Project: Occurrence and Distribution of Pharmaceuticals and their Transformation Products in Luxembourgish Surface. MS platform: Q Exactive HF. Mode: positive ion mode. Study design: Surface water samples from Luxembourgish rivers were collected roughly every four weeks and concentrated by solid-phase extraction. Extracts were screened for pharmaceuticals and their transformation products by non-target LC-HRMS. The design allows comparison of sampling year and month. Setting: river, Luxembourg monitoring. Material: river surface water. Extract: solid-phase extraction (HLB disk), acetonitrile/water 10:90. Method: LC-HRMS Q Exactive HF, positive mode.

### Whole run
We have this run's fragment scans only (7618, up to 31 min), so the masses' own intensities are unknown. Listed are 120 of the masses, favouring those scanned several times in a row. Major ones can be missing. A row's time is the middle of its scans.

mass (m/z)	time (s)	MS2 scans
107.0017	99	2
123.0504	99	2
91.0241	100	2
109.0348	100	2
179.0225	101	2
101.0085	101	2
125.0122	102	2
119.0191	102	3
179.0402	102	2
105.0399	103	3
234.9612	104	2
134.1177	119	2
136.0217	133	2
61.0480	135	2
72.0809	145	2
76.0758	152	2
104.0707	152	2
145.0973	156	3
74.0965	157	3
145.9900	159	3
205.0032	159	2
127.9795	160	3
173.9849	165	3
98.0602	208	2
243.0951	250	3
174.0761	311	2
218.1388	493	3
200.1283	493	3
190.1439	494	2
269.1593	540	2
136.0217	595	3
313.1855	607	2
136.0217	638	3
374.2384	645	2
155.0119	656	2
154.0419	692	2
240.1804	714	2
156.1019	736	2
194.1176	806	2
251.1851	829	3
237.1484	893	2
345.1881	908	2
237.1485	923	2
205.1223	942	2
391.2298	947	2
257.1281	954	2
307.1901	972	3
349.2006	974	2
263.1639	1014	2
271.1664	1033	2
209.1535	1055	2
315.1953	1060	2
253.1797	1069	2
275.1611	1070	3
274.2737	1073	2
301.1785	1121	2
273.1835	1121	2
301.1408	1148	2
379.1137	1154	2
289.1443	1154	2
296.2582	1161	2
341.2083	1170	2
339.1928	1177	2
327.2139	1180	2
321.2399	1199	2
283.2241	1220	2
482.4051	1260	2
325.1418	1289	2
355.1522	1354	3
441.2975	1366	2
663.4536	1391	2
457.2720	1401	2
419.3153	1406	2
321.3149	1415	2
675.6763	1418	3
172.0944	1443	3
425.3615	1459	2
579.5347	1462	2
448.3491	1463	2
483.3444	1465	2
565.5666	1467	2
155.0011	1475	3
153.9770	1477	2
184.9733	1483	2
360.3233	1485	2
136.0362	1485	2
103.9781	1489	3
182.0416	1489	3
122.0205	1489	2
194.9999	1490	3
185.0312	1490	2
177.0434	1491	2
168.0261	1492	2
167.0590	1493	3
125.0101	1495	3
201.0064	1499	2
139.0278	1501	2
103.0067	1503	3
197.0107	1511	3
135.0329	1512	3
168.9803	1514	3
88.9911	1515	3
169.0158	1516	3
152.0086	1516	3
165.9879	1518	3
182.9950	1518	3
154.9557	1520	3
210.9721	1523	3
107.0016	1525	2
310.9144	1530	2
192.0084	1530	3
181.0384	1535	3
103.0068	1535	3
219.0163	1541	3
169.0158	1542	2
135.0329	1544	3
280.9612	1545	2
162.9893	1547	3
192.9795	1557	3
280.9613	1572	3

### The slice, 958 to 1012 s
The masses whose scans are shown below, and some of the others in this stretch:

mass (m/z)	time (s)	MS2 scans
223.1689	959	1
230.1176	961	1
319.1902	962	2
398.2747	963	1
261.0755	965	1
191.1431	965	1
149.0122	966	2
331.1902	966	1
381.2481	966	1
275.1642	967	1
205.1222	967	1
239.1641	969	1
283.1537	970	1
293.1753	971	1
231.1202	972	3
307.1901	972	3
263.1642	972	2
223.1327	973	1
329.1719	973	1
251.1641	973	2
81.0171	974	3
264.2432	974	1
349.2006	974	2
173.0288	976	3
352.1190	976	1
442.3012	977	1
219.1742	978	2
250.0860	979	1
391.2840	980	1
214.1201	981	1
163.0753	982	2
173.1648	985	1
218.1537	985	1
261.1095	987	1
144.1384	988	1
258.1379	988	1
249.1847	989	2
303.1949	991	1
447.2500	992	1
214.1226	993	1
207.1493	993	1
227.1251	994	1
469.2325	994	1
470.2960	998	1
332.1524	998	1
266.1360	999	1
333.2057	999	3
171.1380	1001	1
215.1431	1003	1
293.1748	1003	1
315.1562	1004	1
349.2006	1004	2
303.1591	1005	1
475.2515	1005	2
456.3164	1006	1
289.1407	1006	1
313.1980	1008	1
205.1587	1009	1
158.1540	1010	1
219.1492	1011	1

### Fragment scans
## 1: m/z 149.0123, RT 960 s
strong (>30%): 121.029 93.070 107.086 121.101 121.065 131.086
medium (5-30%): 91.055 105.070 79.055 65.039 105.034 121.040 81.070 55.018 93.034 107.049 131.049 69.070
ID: Low-mass fragments fit 55.018 C3H3O+. No formula scored well. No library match.

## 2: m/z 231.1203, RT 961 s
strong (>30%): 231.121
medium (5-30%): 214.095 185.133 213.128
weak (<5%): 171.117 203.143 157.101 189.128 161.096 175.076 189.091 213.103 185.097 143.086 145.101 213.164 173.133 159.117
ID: Best ion formula, uncertain: C14H16NO2+. What was isolated is the M+1 isotope of that ion. (p = 0.78)

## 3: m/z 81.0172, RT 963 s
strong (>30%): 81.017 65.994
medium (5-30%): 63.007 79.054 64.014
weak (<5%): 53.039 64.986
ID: Mass differences fit H2O to 63.007. No formula scored well. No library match.

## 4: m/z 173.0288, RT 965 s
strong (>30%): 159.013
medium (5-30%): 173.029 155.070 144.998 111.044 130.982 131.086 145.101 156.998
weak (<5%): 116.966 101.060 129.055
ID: Low-mass fragments fit 111.044 C6H7O2+. No formula scored well. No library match.

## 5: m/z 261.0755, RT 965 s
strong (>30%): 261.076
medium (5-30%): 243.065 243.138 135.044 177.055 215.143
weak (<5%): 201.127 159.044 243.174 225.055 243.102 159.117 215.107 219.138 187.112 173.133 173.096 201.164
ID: Mass differences fit H2O to 243.065, 2 H2O to 225.055. No formula scored well. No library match.

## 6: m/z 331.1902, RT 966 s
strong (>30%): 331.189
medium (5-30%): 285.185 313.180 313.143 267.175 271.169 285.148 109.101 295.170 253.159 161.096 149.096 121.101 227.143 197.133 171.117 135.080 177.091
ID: Composition C20H27O4+; not identified further. (p = 1.00).
Peaks: 109.101 C8H13+; 121.101 C9H13+; 135.080 C9H11O+; 149.096 C10H13O+; 161.096 C11H13O+; 171.117 C13H15+; 177.091 C11H13O2+; 197.133 C15H17+; 227.143 C16H19O+; 253.159 C18H21O+ (loss of C2H6O3); 267.175 C19H23O+ (loss of CH2O2 + H2O); 271.169 C18H23O2+ (loss of C2H4O2); 285.148 C18H21O3+ (loss of C2H6O); 285.185 C19H25O2+ (loss of CH2O2); 295.170 C20H23O2+ (loss of 2 H2O); 313.180 C20H25O3+ (loss of H2O); 331.189 C20H27O4+ (precursor)

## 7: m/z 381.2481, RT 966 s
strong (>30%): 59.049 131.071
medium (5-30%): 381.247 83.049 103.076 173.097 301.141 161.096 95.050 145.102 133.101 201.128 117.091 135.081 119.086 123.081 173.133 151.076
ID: Likely formula C18H36O8 ([M+H]+, ion C18H37O8+). (p = 0.86). Likely class: Organooxygen compounds. This scan alone may not settle the call.
Peaks: 59.049 C3H7O+; 83.049 C5H7O+; 95.050 C6H7O+; 103.076 C5H11O2+; 117.091 C6H13O2+; 119.086 C9H11+; 123.081 C8H11O+; 131.071 C6H11O3+; 133.101 C10H13+; 135.081 C9H11O+; 145.102 C11H13+; 151.076 C9H11O2+; 161.096 C11H13O+; 173.097 C12H13O+; 173.133 C13H17+; 201.128 C14H17O+; 381.247 C18H37O8+ (precursor)
Ranked candidates for C18H36O8 [M+H]+: CC(O)COC(C)COC(C)COC(C)COC(C)COC(C)C(=O)O (in silico), p=0.14; CC(O)COC(C)COC(C)COC(C)C(=O)OC(C)COC(C)CO, p=0.04; CC(O)COC(C)COC(C)COC(C)COC(C)COCCC(=O)O, p=0.03; something else, p=0.79

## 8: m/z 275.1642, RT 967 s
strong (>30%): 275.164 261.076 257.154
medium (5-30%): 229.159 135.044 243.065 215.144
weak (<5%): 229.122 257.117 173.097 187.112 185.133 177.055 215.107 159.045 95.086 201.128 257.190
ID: Composition C17H23O3+; not identified further.

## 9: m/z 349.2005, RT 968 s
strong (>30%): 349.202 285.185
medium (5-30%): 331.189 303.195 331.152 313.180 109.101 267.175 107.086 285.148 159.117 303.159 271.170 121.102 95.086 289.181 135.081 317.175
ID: Likely formula C20H28O5 ([M+H]+, ion C20H29O5+). (p = 0.89).
Peaks: 95.086 C7H11+; 107.086 C8H11+; 109.101 C8H13+; 121.102 C9H13+; 135.081 C9H11O+; 159.117 C12H15+; 267.175 C19H23O+; 271.170 C18H23O2+ (loss of C2H6O3); 285.148 C18H21O3+; 285.185 C19H25O2+ (loss of CH2O2 + H2O); 289.181 C18H25O3+ (loss of C2H4O2); 303.159 C18H23O4+ (loss of C2H6O); 303.195 C19H27O3+ (loss of CH2O2); 313.180 C20H25O3+ (loss of 2 H2O); 317.175 C19H25O4+ (loss of CH4O); 349.202 C20H29O5+ (precursor)

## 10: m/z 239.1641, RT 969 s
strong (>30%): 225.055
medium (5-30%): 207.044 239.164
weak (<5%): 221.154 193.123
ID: Composition C14H23O3+; not identified further. This scan alone may not settle the call. Some main peaks are unassigned, so the spectrum may be mixed.

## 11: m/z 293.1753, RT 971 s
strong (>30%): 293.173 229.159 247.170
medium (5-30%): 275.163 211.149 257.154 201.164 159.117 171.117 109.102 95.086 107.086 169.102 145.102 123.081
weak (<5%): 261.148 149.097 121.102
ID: Mass differences fit 2 H2O to 257.154, CH2O2 to 247.170, CH2O2 + H2O to 229.159. Low-mass fragments fit 171.117 C13H15+, 159.117 C12H15+, 149.097 C10H13O+, 145.102 C11H13+, 123.081 C8H11O+, 121.102 C9H13+, 109.102 C8H13+, 107.086 C8H11+, 95.086 C7H11+. No formula scored well. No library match.

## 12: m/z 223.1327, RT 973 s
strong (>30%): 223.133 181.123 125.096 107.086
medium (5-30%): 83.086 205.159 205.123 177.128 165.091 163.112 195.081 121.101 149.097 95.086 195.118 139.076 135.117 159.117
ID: Composition C13H19O3+; not identified further. (p = 1.00).
Peaks: 83.086 C6H11+; 95.086 C7H11+; 107.086 C8H11+; 121.101 C9H13+; 125.096 C8H13O+ (loss of C5H6O2); 135.117 C10H15+ (loss of C3H4O3); 139.076 C8H11O2+ (loss of C5H8O); 149.097 C10H13O+ (loss of C3H6O2); 159.117 C12H15+ (loss of CH2O2 + H2O); 163.112 C11H15O+ (loss of C2H4O2); 165.091 C10H13O2+ (loss of C3H6O); 177.128 C12H17O+ (loss of CH2O2); 181.123 C11H17O2+ (loss of C2H2O); 205.123 C13H17O2+ (loss of H2O); 223.133 C13H19O3+ (precursor)

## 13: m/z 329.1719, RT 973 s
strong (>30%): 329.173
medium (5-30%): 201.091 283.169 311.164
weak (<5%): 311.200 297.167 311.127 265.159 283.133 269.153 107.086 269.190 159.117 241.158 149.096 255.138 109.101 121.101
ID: Composition C18H26NaO4+; not identified further. Another ion of the same compound would help confirm this. (p = 0.91).
Peaks: 107.086 C8H11+; 109.101 C8H13+; 121.101 C9H13+; 149.096 C10H13O+; 159.117 C12H15+; 201.091 C13H13O2+; 241.158 C17H21O+; 255.138 C17H19O2+; 269.153 C18H21O2+; 329.173 C18H26NaO4+ (precursor)

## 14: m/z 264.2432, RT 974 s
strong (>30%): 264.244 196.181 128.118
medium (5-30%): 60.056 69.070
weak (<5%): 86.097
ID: Likely formula C16H29N3 ([M+H]+, ion C16H30N3+). (p = 0.95).
Peaks: 69.070 C5H9+; 128.118 C6H14N3+; 196.181 C11H22N3+ (loss of C5H8); 264.244 C16H30N3+ (precursor)
Ranked candidates for C16H29N3 [M+H]+: 1,2,3-tris(3-methylbut-2-enyl)guanidine, CC(C)=CCN=C(NCC=C(C)C)NCC=C(C)C, p=0.15; CC(C)=CCNC(=N)N(CC=C(C)C)CC=C(C)C (in silico), p=0.04; something else, p=0.81

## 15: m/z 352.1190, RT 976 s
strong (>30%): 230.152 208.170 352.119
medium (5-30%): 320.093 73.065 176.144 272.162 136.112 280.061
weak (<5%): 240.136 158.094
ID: [M+Na]+ of C15H23NO5S, probably Metolachlor ESA, CCc1cccc(C)c1N(C(=O)CS(=O)(=O)O)C(C)COC. (p = 0.84). Likely class: Benzene and substituted derivatives.
Peaks: 73.065 C4H9O+ from *C(C)COC; 136.112 C9H14N+; 176.144 C12H18N+; 208.170 C13H22NO+ from *N(c1c(C)cccc1CC)C(C)COC; 230.152 C13H21NNaO+; 240.136 C14H19NNaO+; 272.162 C15H23NNaO2+ (loss of SO3); 280.061 C11H15NNaO4S+ (loss of C4H8O); 320.093 C14H19NNaO4S+ (loss of CH4O); 352.119 C15H23NNaO5S+ (precursor)
Ranked candidates for C15H23NO5S [M+Na]+: Metolachlor ESA, CCc1cccc(C)c1N(C(=O)CS(=O)(=O)O)C(C)COC, p=0.84; something else, p=0.16

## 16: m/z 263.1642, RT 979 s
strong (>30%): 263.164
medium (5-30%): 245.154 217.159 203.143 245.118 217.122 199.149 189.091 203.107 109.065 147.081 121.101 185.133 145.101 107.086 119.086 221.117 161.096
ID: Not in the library, but it fragments like Terrecyclic Acid (C=C1C(=O)CC2C3CCC(C(=O)O)C12CC3(C)C) offset by +14.0157 = +CH2. Likely C16H22O3, observed as [M+H]+. The scaffold is a hypothesis.
Peaks: 107.086 C8H11+; 109.065 C7H9O+; 119.086 C9H11+; 121.101 C9H13+; 145.101 C11H13+; 147.081 C10H11O+; 161.096 C11H13O+; 185.133 C14H17+ (loss of C2H6O3); 189.091 C12H13O2+ (loss of C4H10O); 199.149 C15H19+ (loss of CH2O2 + H2O); 203.143 C14H19O+ (loss of C2H4O2); 217.159 C15H21O+ (loss of CH2O2); 245.154 C16H21O2+ (loss of H2O); 263.164 C16H23O3+ (precursor)

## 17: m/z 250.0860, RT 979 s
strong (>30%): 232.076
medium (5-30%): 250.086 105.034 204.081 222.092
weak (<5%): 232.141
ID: Likely formula C16H11NO2 ([M+H]+, ion C16H12NO2+). (p = 0.97).
Peaks: 105.034 C7H5O+; 204.081 C15H10N+ (loss of CH2O2); 222.092 C15H12NO+ (loss of CO); 232.076 C16H10NO+ (loss of H2O); 250.086 C16H12NO2+ (precursor)
Ranked candidates for C16H11NO2 [M+H]+: 2-Cyano-3,3-diphenylacrylic acid, N#CC(C(=O)O)=C(c1ccccc1)c1ccccc1, p=0.41; something else, p=0.59

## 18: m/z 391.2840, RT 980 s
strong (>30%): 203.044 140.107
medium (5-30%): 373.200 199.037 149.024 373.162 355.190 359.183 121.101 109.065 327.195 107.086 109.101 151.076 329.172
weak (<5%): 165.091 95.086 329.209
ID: Best ion formula, uncertain: C24H39O4+. This scan alone may not settle the call.

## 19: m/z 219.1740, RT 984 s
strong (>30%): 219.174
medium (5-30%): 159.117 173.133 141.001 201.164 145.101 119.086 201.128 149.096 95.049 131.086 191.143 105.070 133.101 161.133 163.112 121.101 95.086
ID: Composition C15H23O+; not identified further. (p = 1.00).
Peaks: 95.049 C6H7O+; 95.086 C7H11+; 105.070 C8H9+; 119.086 C9H11+; 121.101 C9H13+ (loss of C6H10O); 131.086 C10H11+ (loss of C5H12O); 133.101 C10H13+ (loss of C5H10O); 145.101 C11H13+ (loss of C4H10O); 149.096 C10H13O+ (loss of C5H10); 159.117 C12H15+ (loss of C3H8O); 161.133 C12H17+ (loss of C3H6O); 163.112 C11H15O+ (loss of C4H8); 173.133 C13H17+ (loss of C2H6O); 191.143 C13H19O+ (loss of C2H4); 201.164 C15H21+ (loss of H2O); 219.174 C15H23O+ (precursor)

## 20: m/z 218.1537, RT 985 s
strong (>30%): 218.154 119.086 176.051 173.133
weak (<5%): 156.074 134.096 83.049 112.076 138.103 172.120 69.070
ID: Best ion formula, uncertain: C14H20NO+. This spectrum alone may not be enough to confirm it. (p = 0.78).
Peaks: 83.049 C5H7O+; 119.086 C9H11+ (loss of C5H9NO); 134.096 C9H12N+ (loss of C5H8O); 173.133 C13H17+ (loss of CH3NO); 218.154 C14H20NO+ (precursor)

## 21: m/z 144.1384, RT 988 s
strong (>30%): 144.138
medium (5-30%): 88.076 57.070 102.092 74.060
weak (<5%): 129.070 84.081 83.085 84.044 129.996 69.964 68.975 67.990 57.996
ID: Likely formula C8H17NO ([M+H]+, ion C8H18NO+). (p = 0.97). Likely class: Fatty Acyls.
Peaks: 57.070 C4H9+ (loss of C4H9NO); 74.060 C3H8NO+ (loss of C5H10); 83.085 C6H11+ (loss of C2H7NO); 84.081 C5H10N+ (loss of C3H8O); 88.076 C4H10NO+ (loss of C4H8); 102.092 C5H12NO+ (loss of C3H6); 144.138 C8H18NO+ (precursor)
Ranked candidates for C8H17NO [M+H]+: Octanamide, CCCCCCCC(N)=O, p=0.49; something else, p=0.51

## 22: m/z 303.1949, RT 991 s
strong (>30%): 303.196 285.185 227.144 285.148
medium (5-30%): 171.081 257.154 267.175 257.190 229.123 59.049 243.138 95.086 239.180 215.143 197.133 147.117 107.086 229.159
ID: Composition C19H27O3+; not identified further. (p = 0.99).
Peaks: 59.049 C3H7O+; 95.086 C7H11+; 107.086 C8H11+; 147.117 C11H15+; 171.081 C12H11O+; 197.133 C15H17+; 215.143 C15H19O+ (loss of C4H8O2); 227.144 C16H19O+ (loss of C3H8O2); 229.123 C15H17O2+ (loss of C4H10O); 229.159 C16H21O+ (loss of C3H6O2); 239.180 C18H23+ (loss of CH2O2 + H2O); 243.138 C16H19O2+ (loss of C3H8O); 257.154 C17H21O2+ (loss of C2H6O); 257.190 C18H25O+ (loss of CH2O2); 267.175 C19H23O+ (loss of 2 H2O); 285.185 C19H25O2+ (loss of H2O); 303.196 C19H27O3+ (precursor)

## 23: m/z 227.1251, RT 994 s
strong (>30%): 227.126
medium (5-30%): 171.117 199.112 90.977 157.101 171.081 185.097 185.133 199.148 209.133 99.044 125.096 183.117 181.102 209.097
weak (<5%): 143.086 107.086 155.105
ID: Best ion formula, uncertain: C10H20NaO4+. This spectrum alone may not be enough to confirm it.

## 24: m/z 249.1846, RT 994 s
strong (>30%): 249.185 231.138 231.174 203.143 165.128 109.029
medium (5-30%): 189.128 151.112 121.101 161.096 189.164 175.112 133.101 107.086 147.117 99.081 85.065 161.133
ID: Composition C16H25O2+; not identified further. (p = 0.99).
Peaks: 85.065 C5H9O+; 99.081 C6H11O+; 107.086 C8H11+; 109.029 C6H5O2+; 121.101 C9H13+; 133.101 C10H13+; 147.117 C11H15+; 151.112 C10H15O+ (loss of C6H10O); 161.096 C11H13O+ (loss of C5H12O); 161.133 C12H17+ (loss of C4H8O2); 165.128 C11H17O+ (loss of C5H8O); 175.112 C12H15O+ (loss of C4H10O); 189.128 C13H17O+ (loss of C3H8O); 189.164 C14H21+ (loss of C2H4O2); 203.143 C14H19O+ (loss of C2H6O); 231.174 C16H23O+ (loss of H2O); 249.185 C16H25O2+ (precursor)

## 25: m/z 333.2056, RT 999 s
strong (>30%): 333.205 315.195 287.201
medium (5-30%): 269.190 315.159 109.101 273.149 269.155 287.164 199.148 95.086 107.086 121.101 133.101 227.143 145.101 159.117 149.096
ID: Likely formula C20H28O4 ([M+H]+, ion C20H29O4+). (p = 0.87).
Peaks: 95.086 C7H11+; 107.086 C8H11+; 109.101 C8H13+; 121.101 C9H13+; 133.101 C10H13+; 145.101 C11H13+; 149.096 C10H13O+; 159.117 C12H15+; 199.148 C15H19+; 227.143 C16H19O+; 269.155 C18H21O2+; 269.190 C19H25O+ (loss of CH2O2 + H2O); 273.149 C17H21O3+ (loss of C3H8O); 287.164 C18H23O3+ (loss of C2H6O); 287.201 C19H27O2+ (loss of CH2O2); 315.195 C20H27O3+ (loss of H2O); 333.205 C20H29O4+ (precursor)

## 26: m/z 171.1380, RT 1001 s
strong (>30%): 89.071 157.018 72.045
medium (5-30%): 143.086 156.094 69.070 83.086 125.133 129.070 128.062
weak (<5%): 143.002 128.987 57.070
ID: Likely formula C10H18O2 ([M+H]+, ion C10H19O2+).

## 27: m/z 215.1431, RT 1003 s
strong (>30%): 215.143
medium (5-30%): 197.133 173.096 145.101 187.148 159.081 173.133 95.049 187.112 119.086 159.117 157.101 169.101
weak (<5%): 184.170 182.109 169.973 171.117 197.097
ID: Composition C15H19O+; not identified further. (p = 1.00). Likely class: Prenol lipids.
Peaks: 95.049 C6H7O+; 119.086 C9H11+ (loss of C6H8O); 145.101 C11H13+ (loss of C4H6O); 157.101 C12H13+ (loss of C3H6O); 159.081 C11H11O+ (loss of C4H8); 159.117 C12H15+ (loss of C3H4O); 169.101 C13H13+ (loss of C2H6O); 171.117 C13H15+ (loss of C2H4O); 173.096 C12H13O+ (loss of C3H6); 173.133 C13H17+ (loss of C2H2O); 182.109 C14H14+•; 187.112 C13H15O+ (loss of C2H4); 187.148 C14H19+ (loss of CO); 197.133 C15H17+ (loss of H2O); 215.143 C15H19O+ (precursor)

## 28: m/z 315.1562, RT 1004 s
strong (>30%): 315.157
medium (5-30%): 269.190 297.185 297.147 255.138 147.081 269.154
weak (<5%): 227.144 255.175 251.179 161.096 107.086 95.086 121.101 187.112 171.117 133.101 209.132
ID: Best ion formula, uncertain: C17H24NaO4+. Another ion of the same compound would help confirm this. (p = 0.89).
Peaks: 95.086 C7H11+; 107.086 C8H11+; 121.101 C9H13+; 133.101 C10H13+; 147.081 C10H11O+; 161.096 C11H13O+; 171.117 C13H15+; 187.112 C13H15O+; 209.132 C16H17+; 227.144 C16H19O+; 255.138 C17H19O2+; 297.147 C17H22NaO3+ (loss of H2O); 315.157 C17H24NaO4+ (precursor)

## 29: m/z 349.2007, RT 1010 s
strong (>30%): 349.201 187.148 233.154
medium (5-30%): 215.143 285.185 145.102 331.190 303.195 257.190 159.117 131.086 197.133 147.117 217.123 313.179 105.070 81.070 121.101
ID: Best ion formula, uncertain: C20H29O5+. (p = 0.77).
Peaks: 81.070 C6H9+; 105.070 C8H9+; 121.101 C9H13+; 131.086 C10H11+; 145.102 C11H13+; 147.117 C11H15+; 159.117 C12H15+; 187.148 C14H19+; 197.133 C15H17+; 215.143 C15H19O+; 217.123 C14H17O2+; 233.154 C15H21O2+; 257.190 C18H25O+ (loss of C2H4O4); 285.185 C19H25O2+ (loss of CH2O2 + H2O); 303.195 C19H27O3+ (loss of CH2O2); 313.179 C20H25O3+ (loss of 2 H2O); 331.190 C20H27O4+ (loss of H2O); 349.201 C20H29O5+ (precursor)

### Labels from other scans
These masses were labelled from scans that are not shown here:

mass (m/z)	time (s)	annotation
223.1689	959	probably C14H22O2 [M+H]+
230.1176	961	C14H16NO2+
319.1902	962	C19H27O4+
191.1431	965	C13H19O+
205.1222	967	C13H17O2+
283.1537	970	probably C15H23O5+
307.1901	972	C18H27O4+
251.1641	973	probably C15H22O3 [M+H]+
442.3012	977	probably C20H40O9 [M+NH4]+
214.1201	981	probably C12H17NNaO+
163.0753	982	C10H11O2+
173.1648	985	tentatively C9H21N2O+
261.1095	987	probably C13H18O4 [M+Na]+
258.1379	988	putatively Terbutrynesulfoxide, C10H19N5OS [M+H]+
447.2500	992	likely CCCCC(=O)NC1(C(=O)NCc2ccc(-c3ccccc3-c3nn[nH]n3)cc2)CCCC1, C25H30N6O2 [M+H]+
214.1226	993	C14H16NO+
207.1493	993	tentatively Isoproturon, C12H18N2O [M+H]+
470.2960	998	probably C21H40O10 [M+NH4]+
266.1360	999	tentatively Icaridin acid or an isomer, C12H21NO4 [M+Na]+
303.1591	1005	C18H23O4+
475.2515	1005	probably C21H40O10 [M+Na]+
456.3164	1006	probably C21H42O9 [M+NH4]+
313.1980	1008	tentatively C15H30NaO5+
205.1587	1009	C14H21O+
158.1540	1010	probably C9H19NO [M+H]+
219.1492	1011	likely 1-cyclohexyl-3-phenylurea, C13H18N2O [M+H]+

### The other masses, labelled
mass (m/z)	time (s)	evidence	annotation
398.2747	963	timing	probably [M+NH4]+ of the molecule that gives 381.2481 (C18H36O8)
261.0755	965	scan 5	unknown
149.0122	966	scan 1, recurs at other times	unknown (perhaps background, or a peak's tail)
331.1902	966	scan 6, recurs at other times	C20H27O4+ (perhaps background, or a peak's tail)
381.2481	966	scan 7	probably C18H36O8 [M+H]+
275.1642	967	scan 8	probably C17H23O3+
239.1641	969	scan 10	probably C14H23O3+ (the spectrum may be mixed)
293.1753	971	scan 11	unknown
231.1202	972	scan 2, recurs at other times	perhaps an isotope peak of C14H16NO2+ (perhaps background, or a peak's tail)
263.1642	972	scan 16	probably C16H22O3 [M+H]+
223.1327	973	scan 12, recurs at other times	C13H19O3+ (perhaps background, or a peak's tail)
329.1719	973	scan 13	probably C18H26NaO4+
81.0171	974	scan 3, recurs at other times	unknown (perhaps background, or a peak's tail)
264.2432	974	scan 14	probably C16H29N3 [M+H]+
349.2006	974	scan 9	probably C20H28O5 [M+H]+
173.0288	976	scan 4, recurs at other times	unknown (perhaps background, or a peak's tail)
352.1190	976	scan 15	likely Metolachlor ESA, C15H23NO5S [M+Na]+
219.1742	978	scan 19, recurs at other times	C15H23O+ (perhaps background, or a peak's tail)
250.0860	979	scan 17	probably C16H11NO2 [M+H]+
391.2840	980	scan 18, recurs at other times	tentatively C24H39O4+ (perhaps background, or a peak's tail)
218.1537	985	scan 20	tentatively C14H20NO+
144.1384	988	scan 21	probably C8H17NO [M+H]+
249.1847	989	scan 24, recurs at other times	C16H25O2+ (perhaps background, or a peak's tail)
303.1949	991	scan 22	C19H27O3+
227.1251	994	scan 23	tentatively C10H20NaO4+
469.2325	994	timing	probably [M+Na]+ of the molecule that gives 447.2500 (C25H30N6O2)
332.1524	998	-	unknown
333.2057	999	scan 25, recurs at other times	probably C20H28O4 [M+H]+ (perhaps background, or a peak's tail)
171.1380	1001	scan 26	probably C10H18O2 [M+H]+
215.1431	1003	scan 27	C15H19O+
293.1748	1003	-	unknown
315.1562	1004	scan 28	tentatively C17H24NaO4+
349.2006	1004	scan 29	tentatively C20H29O5+
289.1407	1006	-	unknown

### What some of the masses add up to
- At 966 s, 2 masses probably come from one molecule, C18H36O8: 381.2481 [M+H]+ and 398.2747 [M+NH4]+.
- At 992 s, 2 masses probably come from one molecule, likely CCCCC(=O)NC1(C(=O)NCc2ccc(-c3ccccc3-c3nn[nH]n3)cc2)CCCC1 (C25H30N6O2): 447.2500 [M+H]+ and 469.2325 [M+Na]+.